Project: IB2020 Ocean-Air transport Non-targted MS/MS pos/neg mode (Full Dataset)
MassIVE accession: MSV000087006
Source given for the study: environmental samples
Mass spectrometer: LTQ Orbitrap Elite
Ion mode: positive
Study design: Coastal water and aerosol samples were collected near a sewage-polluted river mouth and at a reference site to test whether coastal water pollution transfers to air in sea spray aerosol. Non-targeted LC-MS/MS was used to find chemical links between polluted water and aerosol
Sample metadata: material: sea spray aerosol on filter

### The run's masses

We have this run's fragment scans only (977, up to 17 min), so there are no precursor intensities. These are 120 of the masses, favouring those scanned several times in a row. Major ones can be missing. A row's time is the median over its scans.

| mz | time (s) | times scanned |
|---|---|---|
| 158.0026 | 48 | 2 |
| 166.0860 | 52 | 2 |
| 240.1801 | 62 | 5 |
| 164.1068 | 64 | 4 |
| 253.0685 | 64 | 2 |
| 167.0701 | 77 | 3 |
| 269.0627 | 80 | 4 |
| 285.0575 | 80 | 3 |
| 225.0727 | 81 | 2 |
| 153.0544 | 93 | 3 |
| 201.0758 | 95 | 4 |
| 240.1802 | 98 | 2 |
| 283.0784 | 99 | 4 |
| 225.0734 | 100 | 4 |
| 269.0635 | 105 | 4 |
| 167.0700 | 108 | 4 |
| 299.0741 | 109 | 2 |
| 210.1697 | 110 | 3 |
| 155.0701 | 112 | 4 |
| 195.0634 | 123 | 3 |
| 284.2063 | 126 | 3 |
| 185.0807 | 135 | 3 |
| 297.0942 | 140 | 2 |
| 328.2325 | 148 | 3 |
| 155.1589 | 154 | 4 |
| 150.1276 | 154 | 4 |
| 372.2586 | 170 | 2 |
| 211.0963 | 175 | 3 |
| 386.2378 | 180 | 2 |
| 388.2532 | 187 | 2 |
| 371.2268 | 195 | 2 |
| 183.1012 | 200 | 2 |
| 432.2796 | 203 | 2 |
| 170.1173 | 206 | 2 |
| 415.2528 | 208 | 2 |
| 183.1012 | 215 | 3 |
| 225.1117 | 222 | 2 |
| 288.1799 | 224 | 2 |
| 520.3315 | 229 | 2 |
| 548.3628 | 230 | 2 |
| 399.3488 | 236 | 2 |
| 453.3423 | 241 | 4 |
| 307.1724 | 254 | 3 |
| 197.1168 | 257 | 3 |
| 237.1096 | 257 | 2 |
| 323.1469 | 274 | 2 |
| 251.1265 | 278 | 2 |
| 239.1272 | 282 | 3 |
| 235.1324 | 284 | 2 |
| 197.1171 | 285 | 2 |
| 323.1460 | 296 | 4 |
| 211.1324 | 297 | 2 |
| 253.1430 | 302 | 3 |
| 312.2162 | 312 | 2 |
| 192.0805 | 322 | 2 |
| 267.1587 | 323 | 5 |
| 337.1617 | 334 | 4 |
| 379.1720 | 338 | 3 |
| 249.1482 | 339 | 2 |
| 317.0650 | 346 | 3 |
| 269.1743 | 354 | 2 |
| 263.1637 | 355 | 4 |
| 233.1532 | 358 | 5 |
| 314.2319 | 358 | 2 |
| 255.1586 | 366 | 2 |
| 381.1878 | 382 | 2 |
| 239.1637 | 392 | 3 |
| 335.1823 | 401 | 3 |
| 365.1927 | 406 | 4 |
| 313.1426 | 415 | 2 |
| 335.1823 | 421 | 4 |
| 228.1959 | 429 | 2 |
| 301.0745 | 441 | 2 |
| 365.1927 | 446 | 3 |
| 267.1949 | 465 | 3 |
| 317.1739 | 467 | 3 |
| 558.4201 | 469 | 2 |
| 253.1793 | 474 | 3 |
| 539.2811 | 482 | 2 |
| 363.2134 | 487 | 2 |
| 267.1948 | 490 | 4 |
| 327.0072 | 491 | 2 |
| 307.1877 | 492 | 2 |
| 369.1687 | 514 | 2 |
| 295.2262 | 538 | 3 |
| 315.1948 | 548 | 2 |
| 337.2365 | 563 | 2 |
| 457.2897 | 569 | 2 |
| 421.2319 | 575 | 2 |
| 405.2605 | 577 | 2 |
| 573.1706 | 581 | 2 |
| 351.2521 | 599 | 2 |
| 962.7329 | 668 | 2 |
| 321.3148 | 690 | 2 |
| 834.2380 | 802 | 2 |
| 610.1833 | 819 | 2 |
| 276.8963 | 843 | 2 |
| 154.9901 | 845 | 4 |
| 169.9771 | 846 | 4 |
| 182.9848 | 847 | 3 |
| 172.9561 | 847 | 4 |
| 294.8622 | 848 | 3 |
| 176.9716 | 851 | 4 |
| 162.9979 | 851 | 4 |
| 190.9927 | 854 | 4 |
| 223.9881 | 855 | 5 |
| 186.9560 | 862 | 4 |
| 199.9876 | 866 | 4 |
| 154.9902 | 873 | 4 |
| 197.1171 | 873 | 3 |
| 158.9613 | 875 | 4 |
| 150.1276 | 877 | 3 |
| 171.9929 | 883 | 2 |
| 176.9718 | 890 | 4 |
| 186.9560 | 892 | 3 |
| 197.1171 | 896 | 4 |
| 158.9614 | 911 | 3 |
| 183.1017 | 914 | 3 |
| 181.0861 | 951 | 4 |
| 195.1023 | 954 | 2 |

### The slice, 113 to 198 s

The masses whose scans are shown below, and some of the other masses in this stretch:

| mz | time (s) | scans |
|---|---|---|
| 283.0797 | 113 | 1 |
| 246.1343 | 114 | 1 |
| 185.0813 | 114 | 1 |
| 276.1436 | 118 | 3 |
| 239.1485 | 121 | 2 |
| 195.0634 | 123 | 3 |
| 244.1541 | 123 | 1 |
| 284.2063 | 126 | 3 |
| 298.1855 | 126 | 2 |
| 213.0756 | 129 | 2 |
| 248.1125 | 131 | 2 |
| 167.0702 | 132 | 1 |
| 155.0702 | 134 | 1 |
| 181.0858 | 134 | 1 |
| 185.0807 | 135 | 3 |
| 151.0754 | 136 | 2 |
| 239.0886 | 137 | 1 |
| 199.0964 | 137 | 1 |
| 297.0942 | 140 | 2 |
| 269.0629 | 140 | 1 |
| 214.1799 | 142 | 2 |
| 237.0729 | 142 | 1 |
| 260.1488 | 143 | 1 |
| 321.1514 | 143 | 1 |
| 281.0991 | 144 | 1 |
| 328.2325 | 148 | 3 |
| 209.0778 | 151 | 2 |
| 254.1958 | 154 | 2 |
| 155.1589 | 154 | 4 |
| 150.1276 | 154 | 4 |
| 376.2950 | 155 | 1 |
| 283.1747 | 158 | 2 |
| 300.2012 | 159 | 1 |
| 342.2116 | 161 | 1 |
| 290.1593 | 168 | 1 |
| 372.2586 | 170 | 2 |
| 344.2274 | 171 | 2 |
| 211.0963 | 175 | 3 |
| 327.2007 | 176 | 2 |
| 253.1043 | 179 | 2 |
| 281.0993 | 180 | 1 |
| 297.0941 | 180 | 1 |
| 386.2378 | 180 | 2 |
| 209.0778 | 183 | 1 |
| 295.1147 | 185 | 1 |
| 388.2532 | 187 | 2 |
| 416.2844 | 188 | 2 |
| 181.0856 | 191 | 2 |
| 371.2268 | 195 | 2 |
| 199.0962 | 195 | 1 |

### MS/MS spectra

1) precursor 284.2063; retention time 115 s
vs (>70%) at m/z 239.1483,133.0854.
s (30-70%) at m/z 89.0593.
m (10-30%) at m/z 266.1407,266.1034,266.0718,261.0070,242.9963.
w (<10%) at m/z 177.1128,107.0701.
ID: Likely formula C12H26O6 ([M+NH4]+, ion C12H30NO6+). Confidence 0.88. Likely class: Organooxygen compounds.
Ranked candidates for C12H26O6 [M+NH4]+:
- 3,6,9,12,15-Pentaoxaheptadecan-1-ol, CCOCCOCCOCCOCCOCCO 41%
- none of these 59%
Peak assignments:
- 239.1483 = C10H23O6+ (C2H7N lost)
- 133.0854 = C6H13O3+
- 107.0701 = C4H11O3+
- 89.0593 = C4H9O2+

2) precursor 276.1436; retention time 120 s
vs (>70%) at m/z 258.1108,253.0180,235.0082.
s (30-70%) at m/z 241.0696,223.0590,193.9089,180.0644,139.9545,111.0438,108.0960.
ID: Ion formula probably C12H22NO6+. This ion alone may not settle the call.

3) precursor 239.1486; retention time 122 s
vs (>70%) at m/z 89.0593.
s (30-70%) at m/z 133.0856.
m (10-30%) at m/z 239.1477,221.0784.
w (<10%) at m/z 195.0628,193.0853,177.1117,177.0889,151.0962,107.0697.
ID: [M+H]+ of C10H22O6; best candidate, uncertain: pentaethylene glycol, OCCOCCOCCOCCOCCO. Confidence 0.51.
Ranked candidates for C10H22O6 [M+H]+:
- pentaethylene glycol, OCCOCCOCCOCCOCCO 51%
- none of these 49%
Peak assignments:
- 239.1477 = precursor
- 177.1117 = C8H17O4+ (C2H6O2 lost)
- 151.0962 = C6H15O4+ (C4H8O2 lost)
- 133.0856 = C6H13O3+
- 107.0697 = C4H11O3+
- 89.0593 = C4H9O2+

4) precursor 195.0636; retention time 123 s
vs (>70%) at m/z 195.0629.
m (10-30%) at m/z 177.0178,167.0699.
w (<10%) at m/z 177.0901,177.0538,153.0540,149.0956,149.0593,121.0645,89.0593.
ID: Precursor loses H2O to 177.0538, C2H2O to 153.0540. By mass alone: 153.0540 C8H9O3+, 121.0645 C8H9O+, 89.0593 C4H9O2+. Formula: undetermined. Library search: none.

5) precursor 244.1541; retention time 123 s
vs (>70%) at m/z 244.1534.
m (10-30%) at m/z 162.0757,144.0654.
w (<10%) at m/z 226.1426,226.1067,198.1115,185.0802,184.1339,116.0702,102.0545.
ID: Ion formula C12H22NO4+; adduct and structure open. Confidence 1.00. Likely class: Carboxylic acids and derivatives.
Peak assignments:
- 244.1534 = precursor
- 226.1426 = C12H20NO3+ (H2O lost)
- 198.1115 = C10H16NO3+ (C2H6O lost)
- 185.0802 = C9H13O4+ (C3H9N lost)
- 162.0757 = C6H12NO4+ (C6H10 lost)
- 144.0654 = C6H10NO3+
- 116.0702 = C5H10NO2+
- 102.0545 = C4H8NO2+

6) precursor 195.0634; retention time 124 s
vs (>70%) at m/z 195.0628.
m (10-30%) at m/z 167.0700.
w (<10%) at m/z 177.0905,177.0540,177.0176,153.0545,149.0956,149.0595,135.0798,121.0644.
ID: By mass alone: 167.0700 C9H11O3+, 153.0545 C8H9O3+, 135.0798 C9H11O+, 121.0644 C8H9O+. Formula: undetermined. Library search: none.

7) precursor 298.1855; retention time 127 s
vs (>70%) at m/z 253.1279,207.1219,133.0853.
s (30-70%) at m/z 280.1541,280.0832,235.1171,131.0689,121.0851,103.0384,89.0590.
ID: Likely formula C12H24O7 ([M+NH4]+, ion C12H28NO7+). A better scan would help confirm this. Confidence 0.74.
Ranked candidates for C12H24O7 [M+NH4]+:
- CCOC(=O)COCCOCCOCCOCCO 21%
- none of these 79%
Peak assignments:
- 253.1279 = C10H21O7+ (C2H7N lost)
- 235.1171 = C10H19O6+
- 207.1219 = C9H19O5+ (C3H9NO2 lost)
- 133.0853 = C6H13O3+
- 131.0689 = C6H11O3+
- 121.0851 = C5H13O3+
- 103.0384 = C4H7O3+
- 89.0590 = C4H9O2+

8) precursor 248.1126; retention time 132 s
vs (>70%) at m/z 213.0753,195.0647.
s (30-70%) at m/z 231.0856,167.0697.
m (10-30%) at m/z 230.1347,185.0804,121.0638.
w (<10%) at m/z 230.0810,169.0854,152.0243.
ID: Likely formula C10H14O6 ([M+NH4]+, ion C10H18NO6+). Confidence 0.89.
Peak assignments:
- 231.0856 = C10H15O6+ (NH3 lost)
- 213.0753 = C10H13O5+ (H2O + NH3 lost)
- 195.0647 = C10H11O4+ (2 H2O + NH3 lost)
- 185.0804 = C9H13O4+ (CH5NO2 lost)
- 169.0854 = C9H13O3+ (CH5NO3 lost)
- 167.0697 = C9H11O3+
- 121.0638 = C8H9O+

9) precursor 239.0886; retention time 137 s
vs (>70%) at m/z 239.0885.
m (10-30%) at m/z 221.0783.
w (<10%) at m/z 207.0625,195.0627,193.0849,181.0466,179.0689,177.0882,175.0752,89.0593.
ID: Likely formula C10H16O5 ([M+Na]+, ion C10H16NaO5+). Confidence 0.98.
Peak assignments:
- 239.0885 = precursor
- 221.0783 = C10H14NaO4+ (H2O lost)
- 207.0625 = C9H12NaO4+ (CH4O lost)
- 195.0627 = C8H12NaO4+ (C2H4O lost)
- 181.0466 = C7H10NaO4+ (C3H6O lost)
- 179.0689 = C10H11O3+
- 177.0882 = C9H14NaO2+ (CH2O3 lost)
- 89.0593 = C4H9O2+

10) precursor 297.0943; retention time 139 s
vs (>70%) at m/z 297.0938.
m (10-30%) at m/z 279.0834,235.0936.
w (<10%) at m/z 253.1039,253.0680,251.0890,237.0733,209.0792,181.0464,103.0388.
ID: Likely formula C12H18O7 ([M+Na]+, ion C12H18NaO7+). Confidence 0.88.
Peak assignments:
- 297.0938 = precursor
- 279.0834 = C12H16NaO6+ (H2O lost)
- 253.1039 = C11H18NaO5+ (CO2 lost)
- 253.0680 = C10H14NaO6+ (C2H4O lost)
- 251.0890 = C11H16NaO5+ (CH2O2 lost)
- 237.0733 = C10H14NaO5+ (C2H4O2 lost)
- 235.0936 = C11H16NaO4+ (CH2O3 lost)
- 181.0464 = C7H10NaO4+
- 103.0388 = C4H7O3+

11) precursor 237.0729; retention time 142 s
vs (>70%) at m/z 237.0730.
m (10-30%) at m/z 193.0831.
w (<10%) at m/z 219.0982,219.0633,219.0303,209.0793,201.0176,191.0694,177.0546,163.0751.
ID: Likely formula C10H14O5 ([M+Na]+, ion C10H14NaO5+). Confidence 0.98.
Peak assignments:
- 237.0730 = precursor
- 193.0831 = C9H14NaO3+ (CO2 lost)
- 177.0546 = C10H9O3+
- 163.0751 = C10H11O2+

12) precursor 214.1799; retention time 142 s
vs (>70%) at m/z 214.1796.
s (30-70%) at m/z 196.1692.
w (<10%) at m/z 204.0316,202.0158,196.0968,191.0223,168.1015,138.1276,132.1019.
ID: Likely formula C12H23NO2 ([M+H]+, ion C12H24NO2+). Confidence 0.74.
Peak assignments:
- 214.1796 = precursor
- 196.1692 = C12H22NO+ (H2O lost)
- 138.1276 = C9H16N+ (C3H8O2 lost)

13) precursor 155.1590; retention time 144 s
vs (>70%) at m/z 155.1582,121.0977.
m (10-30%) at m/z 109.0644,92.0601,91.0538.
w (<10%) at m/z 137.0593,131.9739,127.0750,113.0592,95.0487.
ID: Formula: undetermined. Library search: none.

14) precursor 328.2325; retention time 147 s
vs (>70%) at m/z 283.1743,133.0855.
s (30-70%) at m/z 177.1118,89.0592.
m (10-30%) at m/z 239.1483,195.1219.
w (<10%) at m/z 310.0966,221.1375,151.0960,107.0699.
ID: [M+NH4]+ of C14H30O7; best candidate, uncertain: CCOCCOCCOCCOCCOCCOCCO. Confidence 0.62.
Ranked candidates for C14H30O7 [M+NH4]+:
- CCOCCOCCOCCOCCOCCOCCO 62%
- none of these 38%
Peak assignments:
- 283.1743 = C12H27O7+ (C2H7N lost)
- 239.1483 = C10H23O6+ (C4H11NO lost)
- 195.1219 = C8H19O5+
- 177.1118 = C8H17O4+
- 151.0960 = C6H15O4+
- 133.0855 = C6H13O3+
- 107.0699 = C4H11O3+
- 89.0592 = C4H9O2+

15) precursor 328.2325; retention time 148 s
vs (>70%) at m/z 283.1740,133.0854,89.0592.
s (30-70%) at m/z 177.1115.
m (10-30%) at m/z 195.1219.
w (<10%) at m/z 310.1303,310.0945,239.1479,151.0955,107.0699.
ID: [M+NH4]+ of C14H30O7; best candidate, uncertain: CCOCCOCCOCCOCCOCCOCCO. Confidence 0.62. Likely class: Organooxygen compounds.
Ranked candidates for C14H30O7 [M+NH4]+:
- CCOCCOCCOCCOCCOCCOCCO 62%
- none of these 38%
Peak assignments:
- 283.1740 = C12H27O7+ (C2H7N lost)
- 239.1479 = C10H23O6+ (C4H11NO lost)
- 195.1219 = C8H19O5+
- 177.1115 = C8H17O4+
- 133.0854 = C6H13O3+
- 107.0699 = C4H11O3+
- 89.0592 = C4H9O2+

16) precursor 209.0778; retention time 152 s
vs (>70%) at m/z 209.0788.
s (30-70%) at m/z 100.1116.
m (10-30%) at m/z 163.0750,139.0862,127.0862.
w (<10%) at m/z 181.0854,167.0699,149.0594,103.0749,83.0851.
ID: Ion formula probably C9H14NaO4+. This spectrum alone may not be enough to confirm it.

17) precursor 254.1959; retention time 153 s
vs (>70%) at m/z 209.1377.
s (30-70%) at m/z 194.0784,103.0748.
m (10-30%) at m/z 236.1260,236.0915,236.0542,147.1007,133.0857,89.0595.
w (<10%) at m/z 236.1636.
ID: Likely formula C11H24O5 ([M+NH4]+, ion C11H28NO5+). Confidence 0.80. Likely class: Organooxygen compounds.
Ranked candidates for C11H24O5 [M+NH4]+:
- 1-[2-[2-(2-ethoxyethoxy)ethoxy]ethoxy]-2-methoxyethane, CCOCCOCCOCCOCCOC 15%
- none of these 85%
Peak assignments:
- 209.1377 = C9H21O5+ (C2H7N lost)
- 133.0857 = C6H13O3+
- 103.0748 = C5H11O2+
- 89.0595 = C4H9O2+

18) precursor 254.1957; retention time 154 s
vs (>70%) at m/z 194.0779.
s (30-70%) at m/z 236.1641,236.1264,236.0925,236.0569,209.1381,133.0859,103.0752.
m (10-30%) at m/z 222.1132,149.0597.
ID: Ion formula probably C11H28NO5+. A better scan would help confirm this.

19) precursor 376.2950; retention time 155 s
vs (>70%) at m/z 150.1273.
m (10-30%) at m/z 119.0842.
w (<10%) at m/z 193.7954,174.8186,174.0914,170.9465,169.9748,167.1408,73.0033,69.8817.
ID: Ion formula probably C22H38N3O2+. Confidence 0.71.
Peak assignments:
- 174.0914 = C11H12NO+
- 150.1273 = C10H16N+
- 119.0842 = C9H11+

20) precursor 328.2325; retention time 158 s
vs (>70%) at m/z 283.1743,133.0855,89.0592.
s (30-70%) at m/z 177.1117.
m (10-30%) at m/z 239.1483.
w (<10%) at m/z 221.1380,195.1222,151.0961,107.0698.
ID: [M+NH4]+ of C14H30O7; best candidate, uncertain: CCOCCOCCOCCOCCOCCOCCO. Confidence 0.63. Likely class: Organooxygen compounds.
Ranked candidates for C14H30O7 [M+NH4]+:
- CCOCCOCCOCCOCCOCCOCCO 63%
- none of these 37%
Peak assignments:
- 283.1743 = C12H27O7+ (C2H7N lost)
- 239.1483 = C10H23O6+ (C4H11NO lost)
- 195.1222 = C8H19O5+
- 177.1117 = C8H17O4+
- 151.0961 = C6H15O4+
- 133.0855 = C6H13O3+
- 107.0698 = C4H11O3+
- 89.0592 = C4H9O2+

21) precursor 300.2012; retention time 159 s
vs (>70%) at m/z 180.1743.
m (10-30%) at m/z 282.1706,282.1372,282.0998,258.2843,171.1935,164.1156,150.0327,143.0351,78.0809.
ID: Ion formula C12H30NO7+; adduct and structure open. A better scan would help confirm this.

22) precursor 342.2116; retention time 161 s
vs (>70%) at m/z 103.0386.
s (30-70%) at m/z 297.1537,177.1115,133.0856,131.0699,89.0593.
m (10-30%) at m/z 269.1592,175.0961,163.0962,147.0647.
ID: [M+NH4]+ of C14H28O8; a weak lead is CCOC(=O)COCCOCCOCCOCCOCCO or something close to it. Confidence 0.51.
Ranked candidates for C14H28O8 [M+NH4]+:
- CCOC(=O)COCCOCCOCCOCCOCCO 42%
- none of these 58%
Peak assignments:
- 297.1537 = C12H25O8+ (C2H7N lost)
- 269.1592 = C11H25O7+ (C3H7NO lost)
- 177.1115 = C8H17O4+
- 175.0961 = C8H15O4+
- 163.0962 = C7H15O4+
- 147.0647 = C6H11O4+
- 133.0856 = C6H13O3+
- 131.0699 = C6H11O3+
- 103.0386 = C4H7O3+
- 89.0593 = C4H9O2+

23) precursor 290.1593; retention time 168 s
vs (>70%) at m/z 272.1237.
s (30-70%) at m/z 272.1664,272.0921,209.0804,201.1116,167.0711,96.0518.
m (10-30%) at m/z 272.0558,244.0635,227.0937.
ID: Formula: undetermined. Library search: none.

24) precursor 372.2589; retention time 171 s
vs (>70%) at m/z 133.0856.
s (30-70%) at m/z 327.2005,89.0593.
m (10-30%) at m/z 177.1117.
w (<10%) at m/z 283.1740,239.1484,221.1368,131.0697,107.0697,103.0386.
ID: Likely formula C16H34O8 ([M+NH4]+, ion C16H38NO8+). Confidence 0.86. Likely class: Organooxygen compounds.
Peak assignments:
- 327.2005 = C14H31O8+ (C2H7N lost)
- 283.1740 = C12H27O7+ (C4H11NO lost)
- 239.1484 = C10H23O6+
- 177.1117 = C8H17O4+
- 133.0856 = C6H13O3+
- 107.0697 = C4H11O3+
- 89.0593 = C4H9O2+

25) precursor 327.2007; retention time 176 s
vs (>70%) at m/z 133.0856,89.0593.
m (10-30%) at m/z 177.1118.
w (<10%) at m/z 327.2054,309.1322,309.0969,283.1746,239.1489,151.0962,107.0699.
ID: Likely heptaethylene glycol, OCCOCCOCCOCCOCCOCCOCCO or a close isomer (C14H30O8, [M+H]+). Confidence 0.79.
Ranked candidates for C14H30O8 [M+H]+:
- heptaethylene glycol, OCCOCCOCCOCCOCCOCCOCCO 42%
- none of these 58%
Peak assignments:
- 177.1118 = C8H17O4+
- 133.0856 = C6H13O3+
- 107.0699 = C4H11O3+
- 89.0593 = C4H9O2+

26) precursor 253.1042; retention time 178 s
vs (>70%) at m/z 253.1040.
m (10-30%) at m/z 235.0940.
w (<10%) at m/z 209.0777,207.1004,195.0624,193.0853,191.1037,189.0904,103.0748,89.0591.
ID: Likely formula C11H18O5 ([M+Na]+, ion C11H18NaO5+). Confidence 0.99.
Peak assignments:
- 253.1040 = precursor
- 235.0940 = C11H16NaO4+ (H2O lost)
- 209.0777 = C9H14NaO4+ (C2H4O lost)
- 195.0624 = C8H12NaO4+ (C3H6O lost)
- 193.0853 = C11H13O3+
- 191.1037 = C10H16NaO2+ (CH2O3 lost)
- 103.0748 = C5H11O2+
- 89.0591 = C4H9O2+

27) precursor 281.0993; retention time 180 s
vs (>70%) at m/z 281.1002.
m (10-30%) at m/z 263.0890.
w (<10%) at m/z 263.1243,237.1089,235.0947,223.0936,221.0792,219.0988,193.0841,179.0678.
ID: Likely formula C12H18O6 ([M+Na]+, ion C12H18NaO6+). Confidence 0.79.
Peak assignments:
- 281.1002 = precursor
- 263.0890 = C12H16NaO5+ (H2O lost)
- 237.1089 = C11H18NaO4+ (CO2 lost)
- 223.0936 = C10H16NaO4+ (C2H2O2 lost)
- 221.0792 = C12H13O4+
- 219.0988 = C11H16NaO3+ (CH2O3 lost)
- 179.0678 = C8H12NaO3+

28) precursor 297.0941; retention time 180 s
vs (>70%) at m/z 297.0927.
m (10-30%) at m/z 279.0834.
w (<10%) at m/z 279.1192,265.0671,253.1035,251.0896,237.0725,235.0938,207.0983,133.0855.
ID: Likely formula C12H18O7 ([M+Na]+, ion C12H18NaO7+). Confidence 0.85.
Peak assignments:
- 297.0927 = precursor
- 279.0834 = C12H16NaO6+ (H2O lost)
- 265.0671 = C11H14NaO6+ (CH4O lost)
- 253.1035 = C11H18NaO5+ (CO2 lost)
- 237.0725 = C10H14NaO5+ (C2H4O2 lost)
- 235.0938 = C11H16NaO4+ (CH2O3 lost)
- 207.0983 = C10H16NaO3+ (C2H2O4 lost)
- 133.0855 = C6H13O3+

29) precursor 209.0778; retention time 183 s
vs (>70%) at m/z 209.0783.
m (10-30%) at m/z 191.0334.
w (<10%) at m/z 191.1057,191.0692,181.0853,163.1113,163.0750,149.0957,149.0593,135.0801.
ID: Formula: undetermined. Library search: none.

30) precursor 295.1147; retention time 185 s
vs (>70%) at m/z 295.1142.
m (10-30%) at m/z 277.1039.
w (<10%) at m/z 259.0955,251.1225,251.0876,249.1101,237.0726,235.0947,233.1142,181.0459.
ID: Likely formula C13H20O6 ([M+Na]+, ion C13H20NaO6+). Confidence 0.86.
Peak assignments:
- 295.1142 = precursor
- 277.1039 = C13H18NaO5+ (H2O lost)
- 251.0876 = C11H16NaO5+ (C2H4O lost)
- 237.0726 = C10H14NaO5+ (C3H6O lost)
- 233.1142 = C12H18NaO3+ (CH2O3 lost)
- 181.0459 = C7H10NaO4+

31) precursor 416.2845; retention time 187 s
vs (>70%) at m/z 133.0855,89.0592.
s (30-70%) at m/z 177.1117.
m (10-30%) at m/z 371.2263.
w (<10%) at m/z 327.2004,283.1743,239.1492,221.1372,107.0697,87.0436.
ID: Likely formula C18H38O9 ([M+NH4]+, ion C18H42NO9+). Confidence 0.84. Likely class: Organooxygen compounds.
Ranked candidates for C18H38O9 [M+NH4]+:
- 3,6,9,12,15,18,21,24-octaoxahexacosan-1-ol, CCOCCOCCOCCOCCOCCOCCOCCOCCO 41%
- none of these 59%
Peak assignments:
- 371.2263 = C16H35O9+ (C2H7N lost)
- 327.2004 = C14H31O8+ (C4H11NO lost)
- 283.1743 = C12H27O7+
- 177.1117 = C8H17O4+
- 133.0855 = C6H13O3+
- 107.0697 = C4H11O3+
- 89.0592 = C4H9O2+

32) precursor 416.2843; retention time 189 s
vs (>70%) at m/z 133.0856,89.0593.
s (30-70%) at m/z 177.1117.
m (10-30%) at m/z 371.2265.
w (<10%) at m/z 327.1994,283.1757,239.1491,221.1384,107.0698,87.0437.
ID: Likely formula C18H38O9 ([M+NH4]+, ion C18H42NO9+). Confidence 0.84. Likely class: Organooxygen compounds.
Ranked candidates for C18H38O9 [M+NH4]+:
- 3,6,9,12,15,18,21,24-octaoxahexacosan-1-ol, CCOCCOCCOCCOCCOCCOCCOCCOCCO 41%
- none of these 59%
Peak assignments:
- 371.2265 = C16H35O9+ (C2H7N lost)
- 327.1994 = C14H31O8+ (C4H11NO lost)
- 239.1491 = C10H23O6+
- 177.1117 = C8H17O4+
- 133.0856 = C6H13O3+
- 107.0698 = C4H11O3+
- 89.0593 = C4H9O2+
- 87.0437 = C4H7O2+

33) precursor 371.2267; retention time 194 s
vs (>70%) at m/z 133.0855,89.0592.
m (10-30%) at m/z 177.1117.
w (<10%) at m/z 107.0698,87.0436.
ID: [M+H]+ of C16H34O9; best candidate, uncertain: Octaethylene glycol, OCCOCCOCCOCCOCCOCCOCCOCCO. Confidence 0.57. Likely class: Organooxygen compounds.
Ranked candidates for C16H34O9 [M+H]+:
- Octaethylene glycol, OCCOCCOCCOCCOCCOCCOCCOCCO 57%
- none of these 43%
Peak assignments:
- 177.1117 = C8H17O4+
- 133.0855 = C6H13O3+
- 107.0698 = C4H11O3+
- 89.0592 = C4H9O2+

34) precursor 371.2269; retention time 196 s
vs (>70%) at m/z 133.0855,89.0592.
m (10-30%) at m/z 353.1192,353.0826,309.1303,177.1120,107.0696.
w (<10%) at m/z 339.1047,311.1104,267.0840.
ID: Ion formula probably C16H35O9+. Confidence 0.85.
Peak assignments:
- 177.1120 = C8H17O4+
- 133.0855 = C6H13O3+
- 107.0696 = C4H11O3+
- 89.0592 = C4H9O2+

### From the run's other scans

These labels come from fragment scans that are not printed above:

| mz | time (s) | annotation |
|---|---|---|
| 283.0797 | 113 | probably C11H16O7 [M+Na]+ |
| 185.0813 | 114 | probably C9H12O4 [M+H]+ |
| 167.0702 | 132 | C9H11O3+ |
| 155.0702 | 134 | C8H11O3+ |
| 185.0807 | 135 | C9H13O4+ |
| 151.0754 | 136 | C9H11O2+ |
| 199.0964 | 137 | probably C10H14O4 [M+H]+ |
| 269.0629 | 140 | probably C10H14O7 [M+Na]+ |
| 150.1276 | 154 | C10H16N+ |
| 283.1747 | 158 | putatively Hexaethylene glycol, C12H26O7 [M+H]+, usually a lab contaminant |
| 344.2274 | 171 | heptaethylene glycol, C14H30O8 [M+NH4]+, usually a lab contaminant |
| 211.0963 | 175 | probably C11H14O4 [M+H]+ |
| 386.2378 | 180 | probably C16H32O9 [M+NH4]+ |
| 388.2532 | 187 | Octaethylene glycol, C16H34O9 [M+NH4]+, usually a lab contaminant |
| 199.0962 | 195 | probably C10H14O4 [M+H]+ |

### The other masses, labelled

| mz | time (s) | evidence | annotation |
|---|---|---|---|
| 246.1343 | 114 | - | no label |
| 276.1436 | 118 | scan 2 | tentatively C12H22NO6+ |
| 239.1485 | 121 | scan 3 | tentatively pentaethylene glycol, C10H22O6 [M+H]+, usually a lab contaminant |
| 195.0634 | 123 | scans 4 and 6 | no label |
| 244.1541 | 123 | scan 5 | C12H22NO4+ |
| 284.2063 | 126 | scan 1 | probably C12H26O6 [M+NH4]+, in a PEG-type series, so probably a contaminant |
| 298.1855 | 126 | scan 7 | probably C12H24O7 [M+NH4]+ |
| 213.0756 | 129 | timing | probably [M+H-H2O]+ of the molecule that gives 248.1125 (C10H14O6) |
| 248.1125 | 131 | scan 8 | probably C10H14O6 [M+NH4]+ |
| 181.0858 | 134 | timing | probably [M+H-H2O]+ of the molecule that gives 199.0964 (C10H14O4) |
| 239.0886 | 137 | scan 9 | probably C10H16O5 [M+Na]+ |
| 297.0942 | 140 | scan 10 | probably C12H18O7 [M+Na]+ |
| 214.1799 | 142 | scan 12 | probably C12H23NO2 [M+H]+ |
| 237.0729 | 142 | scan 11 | probably C10H14O5 [M+Na]+ |
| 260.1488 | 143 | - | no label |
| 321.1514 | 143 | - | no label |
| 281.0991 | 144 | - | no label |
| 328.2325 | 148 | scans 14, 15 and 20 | tentatively CCOCCOCCOCCOCCOCCOCCO, C14H30O7 [M+NH4]+, usually a lab contaminant |
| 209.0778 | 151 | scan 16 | tentatively C9H14NaO4+ |
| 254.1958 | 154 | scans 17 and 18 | probably C11H24O5 [M+NH4]+ |
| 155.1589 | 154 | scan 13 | no label |
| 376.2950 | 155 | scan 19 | tentatively C22H38N3O2+ |
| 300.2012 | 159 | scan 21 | probably C12H30NO7+ |
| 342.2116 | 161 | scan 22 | tentatively CCOC(=O)COCCOCCOCCOCCOCCO or an isomer, C14H28O8 [M+NH4]+, usually a lab contaminant |
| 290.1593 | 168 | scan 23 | no label |
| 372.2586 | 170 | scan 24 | probably C16H34O8 [M+NH4]+, in a PEG-type series, so probably a contaminant |
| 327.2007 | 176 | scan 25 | likely heptaethylene glycol or an isomer, C14H30O8 [M+H]+, usually a lab contaminant |
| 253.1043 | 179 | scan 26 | probably C11H18O5 [M+Na]+ |
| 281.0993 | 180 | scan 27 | probably C12H18O6 [M+Na]+ |
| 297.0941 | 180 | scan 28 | probably C12H18O7 [M+Na]+ |
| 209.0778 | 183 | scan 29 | no label |
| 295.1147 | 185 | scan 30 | probably C13H20O6 [M+Na]+ |
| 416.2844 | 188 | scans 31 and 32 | probably C18H38O9 [M+NH4]+, in a PEG-type series, so probably a contaminant |
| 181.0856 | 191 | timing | probably [M+H-H2O]+ of the molecule that gives 199.0962 (C10H14O4) |
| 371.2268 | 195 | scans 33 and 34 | tentatively Octaethylene glycol, C16H34O9 [M+H]+, usually a lab contaminant |

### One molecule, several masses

- At 131 s, 2 masses probably come from one molecule, C10H14O6: 248.1125 [M+NH4]+ and 213.0756 [M+H-H2O]+.
- At 137 s, 2 masses probably come from one molecule, C10H14O4: 199.0964 [M+H]+ and 181.0858 [M+H-H2O]+.
- At 195 s, 2 masses probably come from one molecule, C10H14O4: 199.0962 [M+H]+ and 181.0856 [M+H-H2O]+.